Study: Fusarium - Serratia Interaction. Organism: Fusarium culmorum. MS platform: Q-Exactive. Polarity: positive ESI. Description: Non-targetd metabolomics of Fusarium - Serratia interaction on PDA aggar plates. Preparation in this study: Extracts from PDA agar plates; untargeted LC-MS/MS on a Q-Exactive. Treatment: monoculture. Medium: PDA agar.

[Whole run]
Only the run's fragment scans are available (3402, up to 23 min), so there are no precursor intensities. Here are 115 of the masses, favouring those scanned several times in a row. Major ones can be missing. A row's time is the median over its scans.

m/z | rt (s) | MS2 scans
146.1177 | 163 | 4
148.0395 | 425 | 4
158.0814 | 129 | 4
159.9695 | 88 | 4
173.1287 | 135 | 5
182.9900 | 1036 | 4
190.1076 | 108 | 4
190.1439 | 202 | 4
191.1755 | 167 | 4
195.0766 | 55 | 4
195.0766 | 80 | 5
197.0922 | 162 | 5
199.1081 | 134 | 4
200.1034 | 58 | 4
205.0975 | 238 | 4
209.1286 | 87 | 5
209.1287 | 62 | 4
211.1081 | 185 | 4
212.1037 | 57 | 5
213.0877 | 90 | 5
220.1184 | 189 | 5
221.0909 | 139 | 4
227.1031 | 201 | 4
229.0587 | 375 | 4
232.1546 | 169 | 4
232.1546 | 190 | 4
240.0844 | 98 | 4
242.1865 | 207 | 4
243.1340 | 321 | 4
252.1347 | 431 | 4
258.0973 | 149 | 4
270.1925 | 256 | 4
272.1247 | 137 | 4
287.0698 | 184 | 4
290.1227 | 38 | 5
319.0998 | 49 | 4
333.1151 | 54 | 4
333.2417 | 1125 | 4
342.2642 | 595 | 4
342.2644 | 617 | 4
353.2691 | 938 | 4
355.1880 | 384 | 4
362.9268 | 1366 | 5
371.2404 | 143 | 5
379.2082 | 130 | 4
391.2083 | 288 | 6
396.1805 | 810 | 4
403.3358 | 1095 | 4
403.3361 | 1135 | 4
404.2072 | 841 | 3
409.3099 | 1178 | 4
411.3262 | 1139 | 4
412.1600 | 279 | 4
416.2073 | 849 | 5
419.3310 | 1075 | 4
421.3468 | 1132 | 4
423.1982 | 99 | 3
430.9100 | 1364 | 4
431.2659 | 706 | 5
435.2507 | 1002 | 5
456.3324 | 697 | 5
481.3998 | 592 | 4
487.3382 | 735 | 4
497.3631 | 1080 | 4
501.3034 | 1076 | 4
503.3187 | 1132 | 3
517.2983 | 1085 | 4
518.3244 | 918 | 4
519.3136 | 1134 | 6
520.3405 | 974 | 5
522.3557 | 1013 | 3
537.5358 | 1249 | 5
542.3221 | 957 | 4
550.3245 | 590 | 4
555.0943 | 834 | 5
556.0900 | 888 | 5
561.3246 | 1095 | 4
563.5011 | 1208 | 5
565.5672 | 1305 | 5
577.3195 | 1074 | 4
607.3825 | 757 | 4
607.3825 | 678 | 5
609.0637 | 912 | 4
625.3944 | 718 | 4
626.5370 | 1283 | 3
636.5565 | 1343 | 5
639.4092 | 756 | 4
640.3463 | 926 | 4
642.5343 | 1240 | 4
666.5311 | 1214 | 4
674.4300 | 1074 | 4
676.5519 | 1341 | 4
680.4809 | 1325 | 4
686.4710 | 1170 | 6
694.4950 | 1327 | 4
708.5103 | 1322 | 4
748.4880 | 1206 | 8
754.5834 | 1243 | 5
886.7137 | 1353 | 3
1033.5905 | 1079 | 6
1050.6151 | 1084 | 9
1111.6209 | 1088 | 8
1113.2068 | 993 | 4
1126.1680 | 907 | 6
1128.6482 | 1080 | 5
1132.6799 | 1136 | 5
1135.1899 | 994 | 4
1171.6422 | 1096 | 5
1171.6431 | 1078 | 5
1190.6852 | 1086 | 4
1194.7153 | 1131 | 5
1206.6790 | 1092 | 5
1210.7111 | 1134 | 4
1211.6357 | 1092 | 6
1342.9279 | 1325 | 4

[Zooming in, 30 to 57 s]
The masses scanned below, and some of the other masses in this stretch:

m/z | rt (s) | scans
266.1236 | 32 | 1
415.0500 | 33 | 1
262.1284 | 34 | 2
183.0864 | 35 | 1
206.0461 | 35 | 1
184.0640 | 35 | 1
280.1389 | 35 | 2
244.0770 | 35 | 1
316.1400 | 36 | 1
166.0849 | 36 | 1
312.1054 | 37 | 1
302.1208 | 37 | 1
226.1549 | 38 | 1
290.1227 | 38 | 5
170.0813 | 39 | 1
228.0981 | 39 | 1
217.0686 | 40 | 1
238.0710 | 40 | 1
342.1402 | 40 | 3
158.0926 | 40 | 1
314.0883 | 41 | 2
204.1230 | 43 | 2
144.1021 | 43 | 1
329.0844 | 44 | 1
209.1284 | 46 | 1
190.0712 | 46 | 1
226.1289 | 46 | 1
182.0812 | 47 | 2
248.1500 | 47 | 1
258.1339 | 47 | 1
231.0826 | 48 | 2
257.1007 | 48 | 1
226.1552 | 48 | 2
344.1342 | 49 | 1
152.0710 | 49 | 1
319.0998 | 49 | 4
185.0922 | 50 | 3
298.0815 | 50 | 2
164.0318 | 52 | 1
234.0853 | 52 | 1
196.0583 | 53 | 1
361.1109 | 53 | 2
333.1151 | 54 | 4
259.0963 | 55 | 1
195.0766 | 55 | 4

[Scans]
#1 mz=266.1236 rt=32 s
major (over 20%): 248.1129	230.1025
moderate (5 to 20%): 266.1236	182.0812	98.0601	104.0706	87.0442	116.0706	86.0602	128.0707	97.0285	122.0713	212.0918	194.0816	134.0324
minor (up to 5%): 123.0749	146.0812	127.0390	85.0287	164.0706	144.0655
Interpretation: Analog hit: a known compound | O=CC(NCC(O)CO)C(O)C(O)C(O)CO | [M+H]+ | delta +12.0000 | +C. That gives C10H19NO7 ([M+H]+). Treat the relationship as a lead only.
Peak assignments:
- 266.1236: C10H20NO7+ (precursor)
- 248.1129: C10H18NO6+
- 230.1025: C10H16NO5+
- 212.0918: C10H14NO4+
- 194.0816: C10H12NO3+
- 182.0812: C9H12NO3+
- 164.0706: C9H10NO2+
- 146.0812: C6H12NO3+
- 144.0655: C6H10NO3+
- 128.0707: C6H10NO2+
- 127.0390: C6H7O3+
- 116.0706: C5H10NO2+
- 104.0706: C4H10NO2+
- 98.0601: C5H8NO+
- 97.0285: C5H5O2+
- 86.0602: C4H8NO+
- 85.0287: C4H5O2+

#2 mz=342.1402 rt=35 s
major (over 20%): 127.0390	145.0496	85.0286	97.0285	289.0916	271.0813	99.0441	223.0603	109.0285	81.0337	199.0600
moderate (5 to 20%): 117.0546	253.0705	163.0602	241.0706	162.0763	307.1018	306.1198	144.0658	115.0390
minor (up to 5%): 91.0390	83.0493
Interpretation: Ion C12H24NO10+, likely [M+NH4]+ of C12H20O10; structure open. Estimated probability 0.98.
Peak assignments:
- 307.1018: C12H19O9+
- 306.1198: C12H20NO8+
- 289.0916: C12H17O8+
- 271.0813: C12H15O7+
- 253.0705: C12H13O6+
- 241.0706: C11H13O6+
- 223.0603: C11H11O5+
- 199.0600: C9H11O5+
- 163.0602: C6H11O5+
- 162.0763: C6H12NO4+
- 145.0496: C6H9O4+
- 127.0390: C6H7O3+
- 117.0546: C5H9O3+
- 115.0390: C5H7O3+
- 109.0285: C6H5O2+
- 99.0441: C5H7O2+
- 97.0285: C5H5O2+
- 91.0390: C3H7O3+
- 85.0286: C4H5O2+
- 81.0337: C5H5O+

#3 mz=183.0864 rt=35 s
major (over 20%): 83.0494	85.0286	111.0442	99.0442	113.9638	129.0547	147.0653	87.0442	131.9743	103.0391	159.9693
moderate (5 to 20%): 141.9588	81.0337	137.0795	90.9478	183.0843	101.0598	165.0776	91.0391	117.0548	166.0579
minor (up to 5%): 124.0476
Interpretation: The ion is C6H15O6+. Estimated probability 1.00. Class: Organooxygen compounds.
Peak assignments:
- 183.0843: C6H15O6+ (precursor)
- 147.0653: C6H11O4+
- 129.0547: C6H9O3+
- 117.0548: C5H9O3+
- 111.0442: C6H7O2+
- 103.0391: C4H7O3+
- 101.0598: C5H9O2+
- 99.0442: C5H7O2+
- 91.0391: C3H7O3+
- 87.0442: C4H7O2+
- 85.0286: C4H5O2+
- 83.0494: C5H7O+
- 81.0337: C5H5O+

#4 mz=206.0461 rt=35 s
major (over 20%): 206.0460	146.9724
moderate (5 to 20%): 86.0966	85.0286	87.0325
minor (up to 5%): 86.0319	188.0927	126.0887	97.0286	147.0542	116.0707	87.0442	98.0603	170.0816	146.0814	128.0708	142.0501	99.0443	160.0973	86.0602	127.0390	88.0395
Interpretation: [M+Na]+ of C5H13NO4S, probably choline sulfate, C[N+](C)(C)CCOS(=O)(=O)[O-]. Estimated probability 0.79. Class: Organic sulfuric acids and derivatives.
Peak assignments:
- 206.0460: C5H13NNaO4S+ (precursor)
- 146.9724: C2H4NaO4S+
- 126.0887: C5H13NNaO+ from *OCC[N+](C)(C)C
- 116.0707: C5H10NO2+
- 97.0286: C5H5O2+
- 87.0442: C4H7O2+
- 86.0966: C5H12N+
- 85.0286: C4H5O2+
Structure candidates for C5H13NO4S [M+Na]+, most likely first:
- choline sulfate, C[N+](C)(C)CCOS(=O)(=O)[O-] (0.79)
- other (0.21)

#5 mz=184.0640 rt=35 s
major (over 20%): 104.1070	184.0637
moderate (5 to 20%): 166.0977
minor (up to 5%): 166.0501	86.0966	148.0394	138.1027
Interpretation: Comes out with scan 4, and the two masses fit one molecule, C5H13NO4S, as [M+Na]+ there and [M+H]+ here. [M+H]+ of C5H13NO4S, probably choline sulfate, C[N+](C)(C)CCOS(=O)(=O)[O-]. Estimated probability 0.76. Class: Organic sulfuric acids and derivatives. This ion alone may not settle the call.
Peak assignments:
- 184.0637: C5H14NO4S+ (precursor)
- 104.1070: C5H14NO+ choline
- 86.0966: C5H12N+

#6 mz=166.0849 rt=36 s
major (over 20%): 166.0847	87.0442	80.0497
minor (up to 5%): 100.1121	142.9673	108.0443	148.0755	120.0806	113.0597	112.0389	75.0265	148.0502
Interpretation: By mass alone: 100.1121 C6H14N+, 87.0442 C4H7O2+, 80.0497 C5H6N+.

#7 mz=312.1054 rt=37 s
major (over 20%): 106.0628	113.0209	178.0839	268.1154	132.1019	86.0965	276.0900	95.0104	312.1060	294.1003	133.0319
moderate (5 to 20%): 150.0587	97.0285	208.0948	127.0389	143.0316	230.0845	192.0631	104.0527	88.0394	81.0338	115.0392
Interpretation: Ion formula probably C12H19NNaO7+. This ion alone may not settle the call. Estimated probability 0.71.
Peak assignments:
- 312.1060: C12H19NNaO7+ (precursor)
- 268.1154: C11H19NNaO5+
- 208.0948: C9H15NNaO3+
- 192.0631: C8H11NNaO3+
- 178.0839: C8H13NNaO2+
- 143.0316: C4H8NaO4+
- 132.1019: C6H14NO2+
- 127.0389: C6H7O3+
- 115.0392: C5H7O3+
- 113.0209: C3H6NaO3+
- 106.0628: C5H9NNa+
- 97.0285: C5H5O2+
- 95.0104: C3H4NaO2+
- 88.0394: C3H6NO2+
- 86.0965: C5H12N+
- 81.0338: C5H5O+

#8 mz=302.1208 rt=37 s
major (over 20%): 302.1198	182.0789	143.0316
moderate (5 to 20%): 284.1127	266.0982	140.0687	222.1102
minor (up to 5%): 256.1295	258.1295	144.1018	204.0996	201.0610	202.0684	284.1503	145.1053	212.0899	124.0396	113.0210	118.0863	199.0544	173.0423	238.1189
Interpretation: Ion C11H21NNaO7+, likely [M+Na]+ of C11H21NO7; structure open. Estimated probability 0.97.
Peak assignments:
- 302.1198: C11H21NNaO7+ (precursor)
- 222.1102: C10H17NNaO3+
- 202.0684: C6H13NNaO5+
- 182.0789: C7H13NNaO3+
- 144.1018: C7H14NO2+
- 143.0316: C4H8NaO4+
- 140.0687: C5H11NNaO2+
Structure candidates for C11H21NO7 [M+Na]+, most likely first:
- CC(C)C(NC(C=O)C(O)C(O)C(O)CO)C(=O)O (0.13)
- N-(1-deoxy-fructopyranos-1-yl)-valine betaine, CC(C)C(NCC1(O)OCC(O)C(O)C1O)C(=O)O (0.05)
- other (0.82)

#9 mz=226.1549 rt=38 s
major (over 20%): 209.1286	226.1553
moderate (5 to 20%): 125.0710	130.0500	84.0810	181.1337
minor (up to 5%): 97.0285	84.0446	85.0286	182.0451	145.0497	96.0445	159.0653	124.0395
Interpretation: Ion C11H20N3O2+, likely [M+H]+ of C11H19N3O2; structure open. Estimated probability 0.95. Class: Carboxylic acids and derivatives.
Peak assignments:
- 226.1553: C11H20N3O2+ (precursor)
- 209.1286: C11H17N2O2+
- 181.1337: C10H17N2O+
- 125.0710: C6H9N2O+
- 84.0810: C5H10N+
Structure candidates for C11H19N3O2 [M+H]+, most likely first:
- NCCCCC1NC(=O)C2CCCN2C1=O (0.40)
- other (0.60)

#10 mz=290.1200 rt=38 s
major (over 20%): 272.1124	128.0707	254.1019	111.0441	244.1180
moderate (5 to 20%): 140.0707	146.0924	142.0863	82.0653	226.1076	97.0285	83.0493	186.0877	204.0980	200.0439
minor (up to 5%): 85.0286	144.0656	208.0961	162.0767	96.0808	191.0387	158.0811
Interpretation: By mass alone: 83.0493 C5H7O+, 82.0653 C5H8N+.

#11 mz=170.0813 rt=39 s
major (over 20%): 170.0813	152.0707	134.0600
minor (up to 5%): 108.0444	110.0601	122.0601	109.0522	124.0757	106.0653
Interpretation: [M+H]+ of C8H11NO3, probably pyridoxine, Cc1ncc(CO)c(CO)c1O. Estimated probability 0.79. Class: Pyridines and derivatives.
Peak assignments:
- 170.0813: C8H12NO3+ (precursor)
- 152.0707: C8H10NO2+
- 134.0600: C8H8NO+
- 122.0601: C7H8NO+
- 110.0601: C6H8NO+
- 108.0444: C6H6NO+
Structure candidates for C8H11NO3 [M+H]+, most likely first:
- pyridoxine, Cc1ncc(CO)c(CO)c1O (0.79)
- other (0.21)

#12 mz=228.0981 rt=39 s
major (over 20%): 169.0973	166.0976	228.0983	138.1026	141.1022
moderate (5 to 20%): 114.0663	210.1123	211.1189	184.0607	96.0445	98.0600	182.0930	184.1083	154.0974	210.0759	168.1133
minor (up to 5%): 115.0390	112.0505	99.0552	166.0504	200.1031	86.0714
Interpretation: Ion C9H14N3O4+, likely [M+H]+ of C9H13N3O4; structure open. Estimated probability 0.78.
Peak assignments:
- 228.0983: C9H14N3O4+ (precursor)
- 184.1083: C8H14N3O2+
- 184.0607: C8H10NO4+
- 182.0930: C8H12N3O2+
- 169.0973: C8H13N2O2+
- 166.0976: C8H12N3O+
- 154.0974: C7H12N3O+
- 141.1022: C7H13N2O+
- 138.1026: C7H12N3+
- 114.0663: C4H8N3O+
- 98.0600: C5H8NO+
- 96.0445: C5H6NO+

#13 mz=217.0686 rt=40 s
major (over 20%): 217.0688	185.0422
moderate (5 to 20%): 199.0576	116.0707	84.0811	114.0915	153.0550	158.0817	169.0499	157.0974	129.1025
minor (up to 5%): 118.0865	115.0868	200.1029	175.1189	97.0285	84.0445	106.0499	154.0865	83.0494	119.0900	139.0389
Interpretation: Mass differences fit H2O to 199.0576, CH4O to 185.0422. By mass alone: 106.0499 C3H8NO3+, 84.0445 C4H6NO+.

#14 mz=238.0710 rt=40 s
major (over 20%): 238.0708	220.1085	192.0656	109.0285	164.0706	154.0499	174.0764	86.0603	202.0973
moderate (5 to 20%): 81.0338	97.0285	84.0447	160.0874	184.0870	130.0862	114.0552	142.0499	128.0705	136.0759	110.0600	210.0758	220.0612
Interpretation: The ion is C11H12NO5+. Estimated probability 0.99.
Peak assignments:
- 238.0708: C11H12NO5+ (precursor)
- 220.0612: C11H10NO4+
- 210.0758: C10H12NO4+
- 192.0656: C10H10NO3+
- 164.0706: C9H10NO2+
- 154.0499: C7H8NO3+
- 142.0499: C6H8NO3+
- 136.0759: C8H10NO+
- 114.0552: C5H8NO2+
- 110.0600: C6H8NO+
- 109.0285: C6H5O2+
- 97.0285: C5H5O2+
- 86.0603: C4H8NO+
- 84.0447: C4H6NO+
- 81.0338: C5H5O+

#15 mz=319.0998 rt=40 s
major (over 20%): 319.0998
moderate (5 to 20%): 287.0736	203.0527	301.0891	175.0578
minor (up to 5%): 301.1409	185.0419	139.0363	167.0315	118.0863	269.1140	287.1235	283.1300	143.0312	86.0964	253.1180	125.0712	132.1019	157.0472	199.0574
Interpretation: Ion C11H20NaO9+, likely [M+Na]+ of C11H20O9; structure open. Estimated probability 0.93.
Peak assignments:
- 319.0998: C11H20NaO9+ (precursor)
- 301.0891: C11H18NaO8+
- 287.0736: C10H16NaO8+
- 203.0527: C6H12NaO6+
- 199.0574: C7H12NaO5+
- 185.0419: C6H10NaO5+
- 175.0578: C5H12NaO5+
- 167.0315: C6H8NaO4+
- 157.0472: C5H10NaO4+
- 143.0312: C4H8NaO4+
- 139.0363: C5H8NaO3+

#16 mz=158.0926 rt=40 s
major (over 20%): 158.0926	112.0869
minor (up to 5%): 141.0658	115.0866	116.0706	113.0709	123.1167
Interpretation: Ion C6H12N3O2+, likely [M+H]+ of C6H11N3O2; structure open. Estimated probability 0.93. Class: Carboxylic acids and derivatives.
Peak assignments:
- 158.0926: C6H12N3O2+ (precursor)
- 141.0658: C6H9N2O2+
- 116.0706: C5H10NO2+
- 115.0866: C5H11N2O+
- 113.0709: C5H9N2O+
- 112.0869: C5H10N3+
Structure candidates for C6H11N3O2 [M+H]+, most likely first:
- 2-amino-5-(cyanoamino)pentanoic acid, N#CNCCCC(N)C(=O)O (0.39)
- NC1=NCCCC(C(=O)O)N1 (0.10)
- other (0.51)

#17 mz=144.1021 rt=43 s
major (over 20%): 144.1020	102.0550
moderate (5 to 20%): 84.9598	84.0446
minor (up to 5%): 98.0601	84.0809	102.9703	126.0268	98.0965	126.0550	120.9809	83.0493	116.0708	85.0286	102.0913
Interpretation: The ion is C7H14NO2+. Estimated probability 1.00.
Peak assignments:
- 144.1020: C7H14NO2+ (precursor)
- 102.0550: C4H8NO2+
- 98.0965: C6H12N+
- 98.0601: C5H8NO+
- 84.0809: C5H10N+
- 84.0446: C4H6NO+

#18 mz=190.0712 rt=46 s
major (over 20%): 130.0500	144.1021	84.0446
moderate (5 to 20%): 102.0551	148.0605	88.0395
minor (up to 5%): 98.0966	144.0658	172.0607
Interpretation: N-acetyl-dl-glutamic acid, C7H11NO5, [M+H]+, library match (level 2). SMILES CC(=O)NC(CCC(=O)O)C(=O)O. Compound class: Organic acids and derivatives / Carboxylic acids and derivatives.
Peak assignments:
- 172.0607: C7H10NO4+
- 148.0605: C5H10NO4+
- 144.0658: C6H10NO3+
- 130.0500: C5H8NO3+ from *CC(NC(C)=O)C(=O)O
- 102.0551: C4H8NO2+
- 84.0446: C4H6NO+

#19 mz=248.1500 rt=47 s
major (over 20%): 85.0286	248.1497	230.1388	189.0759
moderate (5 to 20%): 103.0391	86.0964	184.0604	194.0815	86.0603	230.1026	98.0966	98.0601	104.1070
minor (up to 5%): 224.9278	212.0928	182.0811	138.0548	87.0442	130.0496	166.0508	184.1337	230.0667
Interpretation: Lipid: CAR 4:0;O (C11H21NO5, [M+H]+).
Peak assignments:
- 248.1497: C11H22NO5+ (precursor)
- 230.1388: C11H20NO4+
- 189.0759: C8H13O5+
- 104.1070: C5H14NO+
- 103.0391: C4H7O3+
- 98.0966: C6H12N+
- 98.0601: C5H8NO+
- 86.0964: C5H12N+
- 86.0603: C4H8NO+
- 85.0286: C4H5O2+

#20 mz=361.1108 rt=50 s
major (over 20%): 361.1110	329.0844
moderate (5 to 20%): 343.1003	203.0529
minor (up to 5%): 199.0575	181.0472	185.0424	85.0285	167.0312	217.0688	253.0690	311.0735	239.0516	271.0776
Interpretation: Ion C13H22NaO10+, likely [M+Na]+ of C13H22O10; structure open. Estimated probability 0.98.
Peak assignments:
- 361.1110: C13H22NaO10+ (precursor)
- 343.1003: C13H20NaO9+
- 329.0844: C12H18NaO9+
- 203.0529: C6H12NaO6+
- 199.0575: C7H12NaO5+
- 185.0424: C6H10NaO5+
- 181.0472: C7H10NaO4+
- 167.0312: C6H8NaO4+
- 85.0285: C4H5O2+

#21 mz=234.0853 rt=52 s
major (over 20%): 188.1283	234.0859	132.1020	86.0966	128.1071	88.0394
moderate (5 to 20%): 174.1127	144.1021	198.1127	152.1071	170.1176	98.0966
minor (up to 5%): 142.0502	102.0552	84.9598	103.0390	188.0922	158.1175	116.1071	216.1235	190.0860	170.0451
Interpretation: The ion is C9H13N3NaO3+. This ion alone may not settle the call. Much of the strong signal is not assigned to this ion.

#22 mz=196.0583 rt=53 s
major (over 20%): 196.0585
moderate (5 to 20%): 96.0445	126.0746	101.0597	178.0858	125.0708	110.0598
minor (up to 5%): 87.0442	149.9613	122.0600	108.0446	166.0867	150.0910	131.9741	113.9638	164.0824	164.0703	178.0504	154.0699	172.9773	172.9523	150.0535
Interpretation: By mass alone: 87.0442 C4H7O2+.

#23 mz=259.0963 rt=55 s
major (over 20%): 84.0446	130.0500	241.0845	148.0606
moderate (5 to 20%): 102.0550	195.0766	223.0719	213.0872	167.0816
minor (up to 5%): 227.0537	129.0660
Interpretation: By mass alone: 102.0550 C4H8NO2+, 84.0446 C4H6NO+. Possible markers: 84.0446 (glutamate or glutamine fragment). Candidate ion formulas, none certain: C7H19N2O6S+ 0.08.

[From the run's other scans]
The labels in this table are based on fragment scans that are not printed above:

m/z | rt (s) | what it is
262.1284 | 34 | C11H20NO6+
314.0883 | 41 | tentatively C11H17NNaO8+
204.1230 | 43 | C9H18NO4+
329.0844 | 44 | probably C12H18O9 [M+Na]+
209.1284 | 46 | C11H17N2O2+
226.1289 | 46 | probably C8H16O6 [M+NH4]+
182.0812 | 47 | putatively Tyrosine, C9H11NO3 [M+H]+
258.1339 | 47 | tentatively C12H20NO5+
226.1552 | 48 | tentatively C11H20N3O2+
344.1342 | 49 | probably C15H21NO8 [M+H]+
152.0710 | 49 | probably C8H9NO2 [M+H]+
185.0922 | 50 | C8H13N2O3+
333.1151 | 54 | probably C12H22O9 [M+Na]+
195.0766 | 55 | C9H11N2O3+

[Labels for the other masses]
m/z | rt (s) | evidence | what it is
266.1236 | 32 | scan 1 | probably C10H19NO7 [M+H]+
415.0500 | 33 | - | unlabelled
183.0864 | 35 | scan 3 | C6H15O6+
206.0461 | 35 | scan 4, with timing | probably [M+Na]+ of the molecule that gives 184.0640 (likely choline sulfate)
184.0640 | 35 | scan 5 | likely choline sulfate, C5H13NO4S [M+H]+
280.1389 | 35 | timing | probably [M+H]+ of the molecule that gives 302.1208 (C11H21NO7)
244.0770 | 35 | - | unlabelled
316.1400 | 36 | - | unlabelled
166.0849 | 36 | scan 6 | unlabelled
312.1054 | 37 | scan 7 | tentatively C12H19NNaO7+
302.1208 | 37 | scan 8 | probably C11H21NO7 [M+Na]+
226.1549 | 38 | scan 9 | probably C11H19N3O2 [M+H]+
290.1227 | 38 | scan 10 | unlabelled
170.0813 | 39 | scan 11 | likely pyridoxine, C8H11NO3 [M+H]+
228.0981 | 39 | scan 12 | probably C9H13N3O4 [M+H]+
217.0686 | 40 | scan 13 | unlabelled
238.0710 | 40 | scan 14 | C11H12NO5+
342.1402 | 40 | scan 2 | probably C12H20O10 [M+NH4]+
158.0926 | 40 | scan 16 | probably C6H11N3O2 [M+H]+
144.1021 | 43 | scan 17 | C7H14NO2+
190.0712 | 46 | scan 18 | putatively N-acetyl-dl-glutamic acid, C7H11NO5 [M+H]+
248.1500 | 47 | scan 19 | CAR 4:0;O, C11H21NO5 [M+H]+
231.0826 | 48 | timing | probably [M+Na]+ of the molecule that gives 226.1289 (C8H16O6)
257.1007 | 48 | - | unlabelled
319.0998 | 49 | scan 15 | probably C11H20O9 [M+Na]+
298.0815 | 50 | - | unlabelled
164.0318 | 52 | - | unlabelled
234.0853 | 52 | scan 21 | probably C9H13N3NaO3+ (the spectrum may be mixed)
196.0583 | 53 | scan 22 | unlabelled
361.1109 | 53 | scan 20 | probably C13H22O10 [M+Na]+
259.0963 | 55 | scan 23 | unlabelled

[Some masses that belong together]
- At 35 s, 2 masses probably come from one molecule, likely choline sulfate (C5H13NO4S): 184.0640 [M+H]+ and 206.0461 [M+Na]+.
- At 37 s, 2 masses probably come from one molecule, C11H21NO7: 302.1208 [M+Na]+ and 280.1389 [M+H]+.
- At 46 s, 2 masses probably come from one molecule, C8H16O6: 226.1289 [M+NH4]+ and 231.0826 [M+Na]+.